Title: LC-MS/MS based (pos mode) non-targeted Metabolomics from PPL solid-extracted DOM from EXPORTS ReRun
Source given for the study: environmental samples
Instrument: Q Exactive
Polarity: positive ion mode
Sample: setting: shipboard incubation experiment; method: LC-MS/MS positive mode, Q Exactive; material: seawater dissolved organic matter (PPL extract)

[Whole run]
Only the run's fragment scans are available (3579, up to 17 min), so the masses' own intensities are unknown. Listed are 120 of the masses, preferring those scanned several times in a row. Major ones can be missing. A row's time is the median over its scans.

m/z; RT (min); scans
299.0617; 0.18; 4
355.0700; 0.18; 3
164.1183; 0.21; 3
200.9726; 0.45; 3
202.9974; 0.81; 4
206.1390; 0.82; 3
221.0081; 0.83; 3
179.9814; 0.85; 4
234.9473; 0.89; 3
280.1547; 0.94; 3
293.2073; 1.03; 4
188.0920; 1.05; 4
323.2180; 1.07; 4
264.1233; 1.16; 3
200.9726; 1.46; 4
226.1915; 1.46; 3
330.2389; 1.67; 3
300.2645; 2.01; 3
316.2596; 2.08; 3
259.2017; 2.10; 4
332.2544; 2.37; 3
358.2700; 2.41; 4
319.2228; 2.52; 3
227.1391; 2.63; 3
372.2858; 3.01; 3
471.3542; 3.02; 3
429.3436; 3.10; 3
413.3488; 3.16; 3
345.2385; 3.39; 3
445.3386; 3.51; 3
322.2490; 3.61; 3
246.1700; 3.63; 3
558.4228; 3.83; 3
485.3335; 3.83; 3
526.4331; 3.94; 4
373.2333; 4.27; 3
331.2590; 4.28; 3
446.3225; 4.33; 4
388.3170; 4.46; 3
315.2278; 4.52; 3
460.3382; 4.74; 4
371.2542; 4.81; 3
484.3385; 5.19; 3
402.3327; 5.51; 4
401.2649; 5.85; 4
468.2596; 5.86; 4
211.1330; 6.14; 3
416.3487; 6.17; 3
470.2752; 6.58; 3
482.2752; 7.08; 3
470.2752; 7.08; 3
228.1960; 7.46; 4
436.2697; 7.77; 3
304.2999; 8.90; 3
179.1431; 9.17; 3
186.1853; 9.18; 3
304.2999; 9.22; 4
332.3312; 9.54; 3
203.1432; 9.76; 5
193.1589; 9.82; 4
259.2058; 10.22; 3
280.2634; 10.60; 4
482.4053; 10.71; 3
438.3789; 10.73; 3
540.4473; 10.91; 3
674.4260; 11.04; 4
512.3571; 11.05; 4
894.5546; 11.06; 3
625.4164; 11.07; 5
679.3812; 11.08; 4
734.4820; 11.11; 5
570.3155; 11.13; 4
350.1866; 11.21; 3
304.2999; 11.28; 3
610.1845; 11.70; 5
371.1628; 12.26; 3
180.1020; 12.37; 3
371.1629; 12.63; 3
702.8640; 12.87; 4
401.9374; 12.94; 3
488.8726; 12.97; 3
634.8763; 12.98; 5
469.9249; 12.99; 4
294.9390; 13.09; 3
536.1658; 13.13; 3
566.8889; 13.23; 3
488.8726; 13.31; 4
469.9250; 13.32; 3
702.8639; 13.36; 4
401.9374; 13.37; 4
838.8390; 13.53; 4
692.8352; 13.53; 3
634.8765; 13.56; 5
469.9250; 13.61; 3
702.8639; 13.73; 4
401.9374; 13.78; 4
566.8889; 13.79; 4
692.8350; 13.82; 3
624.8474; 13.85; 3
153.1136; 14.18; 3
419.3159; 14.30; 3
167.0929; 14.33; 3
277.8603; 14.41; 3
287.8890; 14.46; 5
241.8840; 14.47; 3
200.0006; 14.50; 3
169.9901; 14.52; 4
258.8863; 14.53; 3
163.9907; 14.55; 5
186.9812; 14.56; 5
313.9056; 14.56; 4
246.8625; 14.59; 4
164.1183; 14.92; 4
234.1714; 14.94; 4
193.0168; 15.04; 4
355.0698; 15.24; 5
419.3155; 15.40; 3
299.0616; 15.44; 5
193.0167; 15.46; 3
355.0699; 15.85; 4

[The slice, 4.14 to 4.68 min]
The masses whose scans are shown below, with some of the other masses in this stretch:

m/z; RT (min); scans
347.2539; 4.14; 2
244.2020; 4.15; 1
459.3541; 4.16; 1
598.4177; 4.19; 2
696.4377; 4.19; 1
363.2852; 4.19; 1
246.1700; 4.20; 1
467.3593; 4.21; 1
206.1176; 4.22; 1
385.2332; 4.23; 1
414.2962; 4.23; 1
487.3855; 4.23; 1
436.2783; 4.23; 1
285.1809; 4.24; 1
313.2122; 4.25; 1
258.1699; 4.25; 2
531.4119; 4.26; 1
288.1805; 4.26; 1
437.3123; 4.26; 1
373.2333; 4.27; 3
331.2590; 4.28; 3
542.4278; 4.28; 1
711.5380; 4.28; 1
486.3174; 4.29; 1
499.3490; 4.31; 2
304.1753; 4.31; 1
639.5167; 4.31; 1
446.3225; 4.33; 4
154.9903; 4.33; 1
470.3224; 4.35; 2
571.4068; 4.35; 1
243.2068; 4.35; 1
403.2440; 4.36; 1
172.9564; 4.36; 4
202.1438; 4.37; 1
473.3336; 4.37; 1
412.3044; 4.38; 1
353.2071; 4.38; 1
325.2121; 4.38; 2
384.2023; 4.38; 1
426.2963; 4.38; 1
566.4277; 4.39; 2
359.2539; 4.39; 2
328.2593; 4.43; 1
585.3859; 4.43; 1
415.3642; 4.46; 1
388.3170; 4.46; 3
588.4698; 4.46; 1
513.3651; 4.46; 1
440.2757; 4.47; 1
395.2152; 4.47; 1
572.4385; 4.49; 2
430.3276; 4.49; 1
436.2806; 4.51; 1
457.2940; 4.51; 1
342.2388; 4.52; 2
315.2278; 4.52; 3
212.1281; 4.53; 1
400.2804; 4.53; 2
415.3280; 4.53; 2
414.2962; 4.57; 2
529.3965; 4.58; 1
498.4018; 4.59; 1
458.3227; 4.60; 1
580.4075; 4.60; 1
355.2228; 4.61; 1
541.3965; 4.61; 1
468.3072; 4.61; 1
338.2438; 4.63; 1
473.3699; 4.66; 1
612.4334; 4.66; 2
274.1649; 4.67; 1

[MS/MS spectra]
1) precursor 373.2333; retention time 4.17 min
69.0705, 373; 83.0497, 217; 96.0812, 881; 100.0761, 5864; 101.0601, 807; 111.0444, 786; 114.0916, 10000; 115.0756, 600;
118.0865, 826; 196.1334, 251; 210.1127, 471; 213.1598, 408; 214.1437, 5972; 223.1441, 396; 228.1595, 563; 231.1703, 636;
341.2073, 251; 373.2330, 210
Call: Tentatively O=C(O)CCCCCNC(=O)CCCCC(=O)NCCCCCC(=O)O or a related isomer (C18H32N2O6, [M+H]+). Likely class: Carboxylic acids and derivatives.
Annotated peaks: m/z 96.0812 C6H10N+; m/z 100.0761 C5H10NO+; m/z 101.0601 C5H9O2+; m/z 111.0444 C6H7O2+; m/z 114.0916 C6H12NO+; m/z 115.0756 C6H11O2+; m/z 118.0865 C5H12NO2+; m/z 210.1127 C11H16NO3+ (C7H17NO3 lost); m/z 213.1598 C11H21N2O2+ (C7H12O4 lost); m/z 214.1437 C11H20NO3+ (C7H13NO3 lost); m/z 228.1595 C12H22NO3+ (C6H11NO3 lost); m/z 231.1703 C11H23N2O3+ (C7H10O3 lost); m/z 373.2330 precursor
Ranked candidates for C18H32N2O6 [M+H]+: O=C(O)CCCCCNC(=O)CCCCC(=O)NCCCCCC(=O)O, p=0.08; O=C(O)CCCCCNC(=O)CCCCCNC(=O)CCCCC(=O)O (in silico), p=0.03; other, p=0.89

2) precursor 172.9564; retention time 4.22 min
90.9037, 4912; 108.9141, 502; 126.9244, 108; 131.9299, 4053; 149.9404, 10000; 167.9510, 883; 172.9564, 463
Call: Likely inorganic or metal-containing ion.

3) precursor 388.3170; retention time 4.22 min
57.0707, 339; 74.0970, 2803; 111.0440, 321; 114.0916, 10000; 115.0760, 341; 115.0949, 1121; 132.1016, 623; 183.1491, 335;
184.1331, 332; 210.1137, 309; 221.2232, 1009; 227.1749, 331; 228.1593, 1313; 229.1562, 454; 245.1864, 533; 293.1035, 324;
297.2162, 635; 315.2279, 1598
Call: Best ion formula, uncertain: C20H42N3O4+.
Annotated peaks: m/z 74.0970 C4H12N+; m/z 114.0916 C6H12NO+; m/z 132.1016 C6H14NO2+; m/z 228.1593 C12H22NO3+ (C8H20N2O lost); m/z 229.1562 C11H21N2O3+ (C9H21NO lost); m/z 245.1864 C12H25N2O3+ (C8H17NO lost); m/z 315.2279 C16H31N2O4+ (C4H11N lost)

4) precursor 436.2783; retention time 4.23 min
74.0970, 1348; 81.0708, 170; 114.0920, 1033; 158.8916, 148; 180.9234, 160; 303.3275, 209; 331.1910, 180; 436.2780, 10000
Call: Ion C21H39N3NaO5+, likely [M+Na]+ of C21H39N3O5; structure open. Likely class: Fatty Acyls. Another ion of the same compound would help confirm this.
Annotated peaks: m/z 74.0970 C4H12N+; m/z 81.0708 C6H9+; m/z 114.0920 C6H12NO+; m/z 436.2780 precursor

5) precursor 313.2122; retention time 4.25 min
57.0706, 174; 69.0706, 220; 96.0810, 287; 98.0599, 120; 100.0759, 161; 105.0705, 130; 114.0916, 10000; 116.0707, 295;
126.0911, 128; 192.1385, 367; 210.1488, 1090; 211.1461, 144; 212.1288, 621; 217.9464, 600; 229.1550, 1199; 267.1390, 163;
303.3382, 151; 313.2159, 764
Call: Ion C16H29N2O4+, likely [M+H]+ of C16H28N2O4; structure open.
Annotated peaks: m/z 114.0916 C6H12NO+ (C10H17NO3 lost); m/z 210.1488 C12H20NO2+ (C4H9NO2 lost); m/z 212.1288 C11H18NO3+ (C5H11NO lost); m/z 229.1550 C11H21N2O3+ (C5H8O lost); m/z 313.2159 precursor
Ranked candidates for C16H28N2O4 [M+H]+: CC(C)CC(=O)NCCCCCC(=O)N1CCCC1C(=O)O (in silico), p=0.10; other, p=0.90

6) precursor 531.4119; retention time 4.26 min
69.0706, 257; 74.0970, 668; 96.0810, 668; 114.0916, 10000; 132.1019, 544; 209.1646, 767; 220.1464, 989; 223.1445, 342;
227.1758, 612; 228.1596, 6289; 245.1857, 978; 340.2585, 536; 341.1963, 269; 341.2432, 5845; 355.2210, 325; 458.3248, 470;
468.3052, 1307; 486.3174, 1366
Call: Ion C27H55N4O6+, likely [M+NH4]+ of C27H51N3O6; structure open. Likely class: Fatty Acyls.
Annotated peaks: m/z 74.0970 C4H12N+; m/z 96.0810 C6H10N+; m/z 114.0916 C6H12NO+; m/z 132.1019 C6H14NO2+; m/z 209.1646 C12H21N2O+; m/z 227.1758 C12H23N2O2+; m/z 228.1596 C12H22NO3+; m/z 245.1857 C12H25N2O3+; m/z 458.3248 C23H44N3O6+ (C4H11N lost)

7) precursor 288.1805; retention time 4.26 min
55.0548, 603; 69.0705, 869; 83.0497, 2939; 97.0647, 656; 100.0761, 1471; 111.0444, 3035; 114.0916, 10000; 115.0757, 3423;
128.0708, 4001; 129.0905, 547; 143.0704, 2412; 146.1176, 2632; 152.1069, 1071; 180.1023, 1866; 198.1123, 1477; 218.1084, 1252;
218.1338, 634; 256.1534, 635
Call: Ion C14H26NO5+, likely [M+H]+ of C14H25NO5; structure open. Likely class: Fatty Acyls.
Annotated peaks: m/z 55.0548 C4H7+; m/z 69.0705 C5H9+; m/z 83.0497 C5H7O+; m/z 97.0647 C6H9O+ (C8H17NO4 lost); m/z 100.0761 C5H10NO+ (C9H16O4 lost); m/z 111.0444 C6H7O2+ (C8H19NO3 lost); m/z 114.0916 C6H12NO+ (C8H14O4 lost); m/z 115.0757 C6H11O2+ (C8H15NO3 lost); m/z 128.0708 C6H10NO2+ (C8H16O3 lost); m/z 129.0905 C7H13O2+ (C7H13NO3 lost); m/z 143.0704 C7H11O3+ (C7H15NO2 lost); m/z 146.1176 C7H16NO2+ (C7H10O3 lost); m/z 152.1069 C9H14NO+ (C5H12O4 lost); m/z 198.1123 C10H16NO3+ (C4H10O2 lost)

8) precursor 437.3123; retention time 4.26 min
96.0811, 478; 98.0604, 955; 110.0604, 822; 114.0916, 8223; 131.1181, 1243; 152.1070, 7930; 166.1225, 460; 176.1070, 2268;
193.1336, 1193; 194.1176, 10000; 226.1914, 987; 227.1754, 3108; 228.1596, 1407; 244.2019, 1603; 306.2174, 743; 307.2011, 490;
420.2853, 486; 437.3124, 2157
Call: Best ion formula, uncertain: C23H41N4O4+.
Annotated peaks: m/z 96.0811 C6H10N+; m/z 98.0604 C5H8NO+; m/z 110.0604 C6H8NO+; m/z 114.0916 C6H12NO+; m/z 131.1181 C6H15N2O+; m/z 152.1070 C9H14NO+; m/z 166.1225 C10H16NO+; m/z 176.1070 C11H14NO+; m/z 193.1336 C11H17N2O+; m/z 194.1176 C11H16NO2+; m/z 226.1914 C12H24N3O+; m/z 227.1754 C12H23N2O2+; m/z 228.1596 C12H22NO3+; m/z 244.2019 C12H26N3O2+ (C11H15NO2 lost); m/z 437.3124 precursor

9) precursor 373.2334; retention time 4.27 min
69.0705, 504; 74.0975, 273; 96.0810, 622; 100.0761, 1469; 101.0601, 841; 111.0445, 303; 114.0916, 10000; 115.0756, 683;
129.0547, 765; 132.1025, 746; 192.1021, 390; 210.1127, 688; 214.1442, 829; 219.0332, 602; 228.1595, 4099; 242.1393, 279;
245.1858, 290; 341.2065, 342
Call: Tentatively O=C(O)CCCCCNC(=O)CCCCC(=O)NCCCCCC(=O)O or a related isomer (C18H32N2O6, [M+H]+). Likely class: Carboxylic acids and derivatives.
Annotated peaks: m/z 69.0705 C5H9+; m/z 96.0810 C6H10N+; m/z 100.0761 C5H10NO+; m/z 101.0601 C5H9O2+; m/z 114.0916 C6H12NO+; m/z 115.0756 C6H11O2+; m/z 129.0547 C6H9O3+; m/z 132.1025 C6H14NO2+; m/z 210.1127 C11H16NO3+ (C7H17NO3 lost); m/z 214.1442 C11H20NO3+ (C7H13NO3 lost); m/z 228.1595 C12H22NO3+ (C6H11NO3 lost)
Ranked candidates for C18H32N2O6 [M+H]+: O=C(O)CCCCCNC(=O)CCCCC(=O)NCCCCCC(=O)O, p=0.08; O=C(O)CCCCCNC(=O)CCCCCNC(=O)CCCCC(=O)O (in silico), p=0.03; other, p=0.89

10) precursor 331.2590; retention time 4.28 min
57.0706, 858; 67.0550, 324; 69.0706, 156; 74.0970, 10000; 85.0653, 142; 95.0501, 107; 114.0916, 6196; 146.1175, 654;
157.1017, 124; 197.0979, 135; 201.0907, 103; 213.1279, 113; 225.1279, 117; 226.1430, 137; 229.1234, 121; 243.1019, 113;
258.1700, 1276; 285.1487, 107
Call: Best ion formula, uncertain: C17H35N2O4+.
Annotated peaks: m/z 57.0706 C4H9+; m/z 74.0970 C4H12N+; m/z 114.0916 C6H12NO+; m/z 146.1175 C7H16NO2+ (C10H19NO2 lost); m/z 258.1700 C13H24NO4+ (C4H11N lost)

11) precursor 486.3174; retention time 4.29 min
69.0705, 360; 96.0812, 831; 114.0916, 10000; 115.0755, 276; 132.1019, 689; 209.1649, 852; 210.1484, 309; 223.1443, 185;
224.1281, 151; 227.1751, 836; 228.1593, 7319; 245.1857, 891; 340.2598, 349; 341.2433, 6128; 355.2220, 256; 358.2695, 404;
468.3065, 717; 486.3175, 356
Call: The ion is C24H44N3O7+. Likely class: Carboxylic acids and derivatives. Possibly formed in the source.
Annotated peaks: m/z 96.0812 C6H10N+; m/z 114.0916 C6H12NO+; m/z 132.1019 C6H14NO2+; m/z 209.1649 C12H21N2O+; m/z 227.1751 C12H23N2O2+; m/z 228.1593 C12H22NO3+; m/z 245.1857 C12H25N2O3+; m/z 341.2433 C18H33N2O4+ (C6H11NO3 lost); m/z 486.3175 precursor

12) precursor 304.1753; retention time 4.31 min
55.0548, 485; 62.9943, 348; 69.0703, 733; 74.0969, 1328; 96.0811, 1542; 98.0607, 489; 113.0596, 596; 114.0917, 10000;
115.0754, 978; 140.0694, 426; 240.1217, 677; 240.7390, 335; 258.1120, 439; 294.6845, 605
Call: Ion C14H26NO6+, likely [M+H]+ of C14H25NO6; structure open.
Annotated peaks: m/z 55.0548 C4H7+; m/z 69.0703 C5H9+; m/z 74.0969 C4H12N+; m/z 96.0811 C6H10N+; m/z 98.0607 C5H8NO+; m/z 113.0596 C6H9O2+ (C8H17NO4 lost); m/z 114.0917 C6H12NO+ (C8H14O5 lost); m/z 115.0754 C6H11O2+ (C8H15NO4 lost)

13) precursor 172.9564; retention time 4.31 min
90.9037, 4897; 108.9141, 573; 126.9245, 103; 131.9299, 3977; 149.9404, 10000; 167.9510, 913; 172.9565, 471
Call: Likely inorganic or metal-containing ion.

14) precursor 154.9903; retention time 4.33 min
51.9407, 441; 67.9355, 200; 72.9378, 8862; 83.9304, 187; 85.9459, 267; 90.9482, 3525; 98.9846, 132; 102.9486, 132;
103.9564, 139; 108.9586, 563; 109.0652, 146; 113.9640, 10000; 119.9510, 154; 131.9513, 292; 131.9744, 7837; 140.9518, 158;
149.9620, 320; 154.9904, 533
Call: Likely inorganic or metal-containing ion.

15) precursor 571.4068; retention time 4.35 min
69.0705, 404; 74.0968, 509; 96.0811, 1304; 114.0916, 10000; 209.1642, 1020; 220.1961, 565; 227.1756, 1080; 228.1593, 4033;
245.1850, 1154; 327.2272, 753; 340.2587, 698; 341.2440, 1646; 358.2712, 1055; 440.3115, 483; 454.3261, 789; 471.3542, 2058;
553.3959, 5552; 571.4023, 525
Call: Ion C29H55N4O7+, likely [M+H]+ of C29H54N4O7; structure open.
Annotated peaks: m/z 69.0705 C5H9+; m/z 74.0968 C4H12N+; m/z 96.0811 C6H10N+; m/z 114.0916 C6H12NO+; m/z 227.1756 C12H23N2O2+; m/z 228.1593 C12H22NO3+; m/z 341.2440 C18H33N2O4+; m/z 358.2712 C18H36N3O4+; m/z 471.3542 C24H47N4O5+ (C5H8O2 lost); m/z 553.3959 C29H53N4O6+ (H2O lost); m/z 571.4023 precursor
Ranked candidates for C29H54N4O7 [M+H]+: CC(C)(C)OC(=O)NCCCCCC(=O)NCCCCCC(=O)NCCCCCC(=O)NCCCCCC(=O)O, p=0.43; other, p=0.57

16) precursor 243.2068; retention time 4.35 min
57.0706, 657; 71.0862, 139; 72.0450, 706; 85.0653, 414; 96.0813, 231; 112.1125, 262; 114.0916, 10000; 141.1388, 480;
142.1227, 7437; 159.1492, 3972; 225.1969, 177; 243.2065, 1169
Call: Ion C13H27N2O2+, likely [M+H]+ of C13H26N2O2; structure open. Likely class: Fatty Acyls.
Annotated peaks: m/z 57.0706 C4H9+ (C9H18N2O2 lost); m/z 72.0450 C3H6NO+ (C10H21NO lost); m/z 85.0653 C5H9O+ (C8H18N2O lost); m/z 114.0916 C6H12NO+ (C7H15NO lost); m/z 141.1388 C8H17N2+ (C5H10O2 lost); m/z 142.1227 C8H16NO+ (C5H11NO lost); m/z 159.1492 C8H19N2O+ (C5H8O lost); m/z 243.2065 precursor

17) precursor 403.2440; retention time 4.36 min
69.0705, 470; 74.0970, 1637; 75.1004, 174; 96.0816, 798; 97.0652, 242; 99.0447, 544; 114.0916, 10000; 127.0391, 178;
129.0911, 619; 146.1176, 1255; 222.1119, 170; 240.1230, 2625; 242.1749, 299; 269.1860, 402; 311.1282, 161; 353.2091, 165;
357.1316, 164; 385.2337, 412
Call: Best ion formula, uncertain: C19H35N2O7+. Another ion of the same compound would help confirm this.
Annotated peaks: m/z 69.0705 C5H9+; m/z 74.0970 C4H12N+; m/z 96.0816 C6H10N+; m/z 99.0447 C5H7O2+; m/z 114.0916 C6H12NO+; m/z 129.0911 C7H13O2+; m/z 146.1176 C7H16NO2+; m/z 240.1230 C12H18NO4+ (C7H17NO3 lost); m/z 269.1860 C14H25N2O3+ (C5H10O4 lost); m/z 385.2337 C19H33N2O6+ (H2O lost)

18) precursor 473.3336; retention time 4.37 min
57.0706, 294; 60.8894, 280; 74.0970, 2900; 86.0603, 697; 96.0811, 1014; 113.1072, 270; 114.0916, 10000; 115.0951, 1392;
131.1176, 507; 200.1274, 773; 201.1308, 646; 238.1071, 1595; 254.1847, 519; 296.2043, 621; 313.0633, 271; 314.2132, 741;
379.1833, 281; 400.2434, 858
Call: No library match. Formula: undetermined. Low-mass fragments fit 114.0916 C6H12NO+, 96.0811 C6H10N+, 86.0603 C4H8NO+, 74.0970 C4H12N+.

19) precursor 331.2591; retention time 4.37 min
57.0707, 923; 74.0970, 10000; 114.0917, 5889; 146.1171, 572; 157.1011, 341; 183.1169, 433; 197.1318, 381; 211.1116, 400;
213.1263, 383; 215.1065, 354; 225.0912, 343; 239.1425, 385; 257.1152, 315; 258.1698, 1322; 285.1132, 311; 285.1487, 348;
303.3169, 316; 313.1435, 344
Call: Best ion formula, uncertain: C17H35N2O4+.
Annotated peaks: m/z 57.0707 C4H9+; m/z 74.0970 C4H12N+; m/z 114.0917 C6H12NO+; m/z 146.1171 C7H16NO2+ (C10H19NO2 lost); m/z 258.1698 C13H24NO4+ (C4H11N lost)

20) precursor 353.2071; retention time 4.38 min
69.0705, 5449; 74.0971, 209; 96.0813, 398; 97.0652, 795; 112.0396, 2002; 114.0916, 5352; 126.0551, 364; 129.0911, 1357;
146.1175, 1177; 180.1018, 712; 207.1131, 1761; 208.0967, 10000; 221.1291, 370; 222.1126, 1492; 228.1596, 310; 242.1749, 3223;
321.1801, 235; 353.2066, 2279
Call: Ion C18H29N2O5+, likely [M+H]+ of C18H28N2O5; structure open.
Annotated peaks: m/z 69.0705 C5H9+; m/z 97.0652 C6H9O+; m/z 112.0396 C5H6NO2+; m/z 114.0916 C6H12NO+; m/z 129.0911 C7H13O2+; m/z 146.1175 C7H16NO2+; m/z 180.1018 C10H14NO2+ (C8H15NO3 lost); m/z 207.1131 C11H15N2O2+ (C7H14O3 lost); m/z 208.0967 C11H14NO3+ (C7H15NO2 lost); m/z 222.1126 C12H16NO3+ (C6H13NO2 lost); m/z 242.1749 C13H24NO3+ (C5H5NO2 lost); m/z 353.2066 precursor

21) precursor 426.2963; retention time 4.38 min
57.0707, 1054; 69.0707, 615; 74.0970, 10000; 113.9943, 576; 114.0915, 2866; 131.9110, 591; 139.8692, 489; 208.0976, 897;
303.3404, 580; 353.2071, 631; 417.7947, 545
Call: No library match. Tentative formulas, best first: C22H40N3O5+, score 0.56. If right, neutral C22H39N3O5, [M+H]+. If C22H40N3O5+: assigned product ions: 353.2071 C18H29N2O5+, 208.0976 C11H14NO3+, 114.0915 C6H12NO+, 74.0970 C4H12N+, 69.0707 C5H9+, 57.0707 C4H9+.

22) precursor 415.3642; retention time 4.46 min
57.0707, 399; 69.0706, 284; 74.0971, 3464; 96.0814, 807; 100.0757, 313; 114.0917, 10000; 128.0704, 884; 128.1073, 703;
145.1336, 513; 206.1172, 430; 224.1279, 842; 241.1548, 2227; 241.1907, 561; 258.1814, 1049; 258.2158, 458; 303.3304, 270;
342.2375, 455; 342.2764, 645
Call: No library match. Tentative formulas, best first: C22H47N4O3+, score 0.13. Low-mass fragments fit 145.1336 C7H17N2O+, 128.1073 C7H14NO+, 128.0704 C6H10NO2+, 114.0917 C6H12NO+, 96.0814 C6H10N+, 74.0971 C4H12N+.

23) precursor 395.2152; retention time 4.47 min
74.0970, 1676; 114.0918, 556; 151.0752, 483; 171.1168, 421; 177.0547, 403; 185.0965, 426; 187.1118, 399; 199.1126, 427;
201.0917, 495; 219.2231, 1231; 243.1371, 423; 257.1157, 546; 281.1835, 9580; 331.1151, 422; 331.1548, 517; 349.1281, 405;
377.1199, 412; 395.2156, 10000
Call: Ion C18H32N2NaO6+, likely [M+Na]+ of C18H32N2O6; structure open. Likely class: Fatty Acyls. Another ion of the same compound would help confirm this.
Annotated peaks: m/z 74.0970 C4H12N+; m/z 114.0918 C6H12NO+; m/z 151.0752 C9H11O2+; m/z 171.1168 C13H15+; m/z 177.0547 C10H9O3+; m/z 185.0965 C13H13O+; m/z 187.1118 C13H15O+; m/z 199.1126 C14H15O+; m/z 201.0917 C13H13O2+; m/z 243.1371 C14H20NaO2+ (C4H12N2O4 lost); m/z 281.1835 C13H26N2NaO3+ (C5H6O3 lost); m/z 395.2156 precursor

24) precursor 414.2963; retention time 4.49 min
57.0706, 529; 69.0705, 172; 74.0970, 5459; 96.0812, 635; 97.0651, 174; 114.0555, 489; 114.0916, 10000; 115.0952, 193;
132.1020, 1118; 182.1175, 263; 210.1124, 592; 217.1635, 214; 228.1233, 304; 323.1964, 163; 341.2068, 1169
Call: Ion C21H40N3O5+, likely [M+H]+ of C21H39N3O5; structure open.
Annotated peaks: m/z 57.0706 C4H9+; m/z 74.0970 C4H12N+; m/z 96.0812 C6H10N+; m/z 114.0555 C5H8NO2+; m/z 114.0916 C6H12NO+; m/z 132.1020 C6H14NO2+; m/z 210.1124 C11H16NO3+

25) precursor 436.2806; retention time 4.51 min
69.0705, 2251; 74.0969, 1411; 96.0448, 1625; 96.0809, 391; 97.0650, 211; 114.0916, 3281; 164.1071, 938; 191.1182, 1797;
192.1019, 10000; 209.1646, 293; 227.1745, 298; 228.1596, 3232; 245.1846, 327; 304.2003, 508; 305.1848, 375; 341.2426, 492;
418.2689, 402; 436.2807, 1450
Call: Ion C23H38N3O5+, likely [M+H]+ of C23H37N3O5; structure open. Likely class: Fatty Acyls.
Annotated peaks: m/z 69.0705 C5H9+; m/z 74.0969 C4H12N+; m/z 96.0448 C5H6NO+; m/z 114.0916 C6H12NO+; m/z 164.1071 C10H14NO+; m/z 191.1182 C11H15N2O+; m/z 192.1019 C11H14NO2+; m/z 228.1596 C12H22NO3+; m/z 436.2807 precursor

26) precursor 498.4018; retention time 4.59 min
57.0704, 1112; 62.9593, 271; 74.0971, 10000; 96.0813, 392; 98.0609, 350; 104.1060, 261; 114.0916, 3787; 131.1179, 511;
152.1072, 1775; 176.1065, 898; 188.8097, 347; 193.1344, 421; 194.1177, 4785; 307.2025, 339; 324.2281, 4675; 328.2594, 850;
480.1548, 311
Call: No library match. Tentative formulas, best first: C26H52N5O4+, score 0.48. Low-mass fragments fit 152.1072 C9H14NO+, 131.1179 C6H15N2O+, 114.0916 C6H12NO+, 74.0971 C4H12N+, 57.0704 C4H9+.

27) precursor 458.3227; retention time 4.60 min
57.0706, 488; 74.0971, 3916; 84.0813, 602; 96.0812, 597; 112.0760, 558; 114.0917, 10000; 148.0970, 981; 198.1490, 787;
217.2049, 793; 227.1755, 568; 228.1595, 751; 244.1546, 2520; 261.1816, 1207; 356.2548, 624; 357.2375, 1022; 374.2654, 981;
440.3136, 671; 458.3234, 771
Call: Ion C23H44N3O6+, likely [M+H]+ of C23H43N3O6; structure open.
Annotated peaks: m/z 57.0706 C4H9+; m/z 74.0971 C4H12N+; m/z 84.0813 C5H10N+; m/z 96.0812 C6H10N+; m/z 112.0760 C6H10NO+; m/z 114.0917 C6H12NO+; m/z 148.0970 C6H14NO3+; m/z 198.1490 C11H20NO2+; m/z 227.1755 C12H23N2O2+; m/z 228.1595 C12H22NO3+; m/z 244.1546 C12H22NO4+; m/z 261.1816 C12H25N2O4+ (C11H19NO2 lost); m/z 356.2548 C18H34N3O4+ (C5H10O2 lost); m/z 374.2654 C18H36N3O5+ (C5H8O lost); m/z 440.3136 C23H42N3O5+ (H2O lost); m/z 458.3234 precursor

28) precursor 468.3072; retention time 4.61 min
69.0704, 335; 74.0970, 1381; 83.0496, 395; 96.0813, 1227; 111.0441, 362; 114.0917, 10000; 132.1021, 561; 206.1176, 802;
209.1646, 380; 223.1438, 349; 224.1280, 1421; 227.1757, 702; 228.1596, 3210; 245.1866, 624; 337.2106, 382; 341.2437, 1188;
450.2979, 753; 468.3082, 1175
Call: The ion is C24H42N3O6+. Possibly formed in the source.
Annotated peaks: m/z 74.0970 C4H12N+; m/z 96.0813 C6H10N+; m/z 114.0917 C6H12NO+; m/z 132.1021 C6H14NO2+; m/z 206.1176 C12H16NO2+; m/z 224.1280 C12H18NO3+; m/z 227.1757 C12H23N2O2+; m/z 228.1596 C12H22NO3+; m/z 245.1866 C12H25N2O3+; m/z 341.2437 C18H33N2O4+ (C6H9NO2 lost); m/z 450.2979 C24H40N3O5+ (H2O lost); m/z 468.3082 precursor

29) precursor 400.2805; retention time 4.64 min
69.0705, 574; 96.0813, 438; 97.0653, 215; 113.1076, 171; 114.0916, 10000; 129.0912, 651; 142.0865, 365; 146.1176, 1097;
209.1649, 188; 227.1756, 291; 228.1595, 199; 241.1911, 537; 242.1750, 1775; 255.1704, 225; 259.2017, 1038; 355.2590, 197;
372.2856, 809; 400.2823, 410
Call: Ion C20H38N3O5+, likely [M+H]+ of C20H37N3O5; structure open.
Annotated peaks: m/z 69.0705 C5H9+; m/z 96.0813 C6H10N+; m/z 114.0916 C6H12NO+; m/z 129.0912 C7H13O2+; m/z 146.1176 C7H16NO2+; m/z 241.1911 C13H25N2O2+ (C7H13NO3 lost); m/z 242.1750 C13H24NO3+ (C7H14N2O2 lost); m/z 259.2017 C13H27N2O3+ (C7H11NO2 lost); m/z 372.2856 C19H38N3O4+ (CO lost); m/z 400.2823 precursor
Ranked candidates for C20H37N3O5 [M+H]+: COC(=O)CCCCCNC(=O)CCCCCNC(=O)CCCCCNC=O (in silico), p=0.17; other, p=0.83

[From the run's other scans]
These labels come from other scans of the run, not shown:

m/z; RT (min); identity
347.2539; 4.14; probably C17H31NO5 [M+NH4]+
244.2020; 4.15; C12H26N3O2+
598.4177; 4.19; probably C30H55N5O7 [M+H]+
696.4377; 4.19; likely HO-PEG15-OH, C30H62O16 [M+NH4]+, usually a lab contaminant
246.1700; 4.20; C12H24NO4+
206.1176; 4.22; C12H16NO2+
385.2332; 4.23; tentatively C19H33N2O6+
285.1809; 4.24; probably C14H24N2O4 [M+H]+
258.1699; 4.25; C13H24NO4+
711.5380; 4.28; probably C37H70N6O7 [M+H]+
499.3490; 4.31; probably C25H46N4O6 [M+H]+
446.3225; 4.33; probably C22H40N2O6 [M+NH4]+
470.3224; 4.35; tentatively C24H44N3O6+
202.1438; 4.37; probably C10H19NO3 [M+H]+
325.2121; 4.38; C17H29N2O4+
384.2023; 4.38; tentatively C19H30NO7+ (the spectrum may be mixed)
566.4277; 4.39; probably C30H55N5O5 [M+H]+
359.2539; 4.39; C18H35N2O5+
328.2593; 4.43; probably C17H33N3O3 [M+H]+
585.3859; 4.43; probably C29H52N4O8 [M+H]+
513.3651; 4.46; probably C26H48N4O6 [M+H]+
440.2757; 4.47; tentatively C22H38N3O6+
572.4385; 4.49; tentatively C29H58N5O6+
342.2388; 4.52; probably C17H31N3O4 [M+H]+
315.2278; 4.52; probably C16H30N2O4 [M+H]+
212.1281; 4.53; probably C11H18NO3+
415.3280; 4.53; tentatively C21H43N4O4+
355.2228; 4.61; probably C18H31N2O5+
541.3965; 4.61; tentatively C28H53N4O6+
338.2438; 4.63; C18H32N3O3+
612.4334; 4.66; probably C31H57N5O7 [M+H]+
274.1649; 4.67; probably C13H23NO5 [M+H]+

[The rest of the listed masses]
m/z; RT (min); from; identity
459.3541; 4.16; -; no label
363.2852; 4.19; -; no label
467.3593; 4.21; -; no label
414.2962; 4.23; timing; probably [M+H]+ of the molecule that gives 436.2783 (C21H39N3O5)
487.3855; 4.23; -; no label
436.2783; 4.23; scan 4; probably C21H39N3O5 [M+Na]+
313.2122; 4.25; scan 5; probably C16H28N2O4 [M+H]+
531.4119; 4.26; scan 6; probably C27H51N3O6 [M+NH4]+
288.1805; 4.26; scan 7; probably C14H25NO5 [M+H]+
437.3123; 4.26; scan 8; tentatively C23H41N4O4+
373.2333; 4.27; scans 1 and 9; tentatively O=C(O)CCCCCNC(=O)CCCCC(=O)NCCCCCC(=O)O or an isomer, C18H32N2O6 [M+H]+, usually a lab contaminant
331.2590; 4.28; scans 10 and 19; tentatively C17H35N2O4+
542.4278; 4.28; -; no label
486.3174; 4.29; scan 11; C24H44N3O7+
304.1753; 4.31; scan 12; probably C14H25NO6 [M+H]+
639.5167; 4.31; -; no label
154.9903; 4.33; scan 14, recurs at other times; probably an inorganic or metal-containing ion (perhaps background, or a peak's tail)
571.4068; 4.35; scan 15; probably C29H54N4O7 [M+H]+
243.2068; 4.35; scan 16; probably C13H26N2O2 [M+H]+
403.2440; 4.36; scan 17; tentatively C19H35N2O7+
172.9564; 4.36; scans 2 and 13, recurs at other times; probably an inorganic or metal-containing ion (perhaps background, or a peak's tail)
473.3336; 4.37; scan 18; no label
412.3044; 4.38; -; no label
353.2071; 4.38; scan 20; probably C18H28N2O5 [M+H]+
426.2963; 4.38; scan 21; no label
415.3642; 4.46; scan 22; no label
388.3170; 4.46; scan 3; tentatively C20H42N3O4+
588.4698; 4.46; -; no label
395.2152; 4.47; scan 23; probably C18H32N2O6 [M+Na]+
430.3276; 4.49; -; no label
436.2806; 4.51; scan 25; probably C23H37N3O5 [M+H]+
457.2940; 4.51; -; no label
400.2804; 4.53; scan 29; probably C20H37N3O5 [M+H]+
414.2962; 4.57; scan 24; probably C21H39N3O5 [M+H]+
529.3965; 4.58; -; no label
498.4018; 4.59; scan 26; no label
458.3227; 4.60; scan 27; probably C23H43N3O6 [M+H]+
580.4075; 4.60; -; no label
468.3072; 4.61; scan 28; C24H42N3O6+
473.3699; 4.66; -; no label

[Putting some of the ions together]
- At 4.23 min, 2 masses probably come from one molecule, C21H39N3O5: 436.2783 [M+Na]+ and 414.2962 [M+H]+.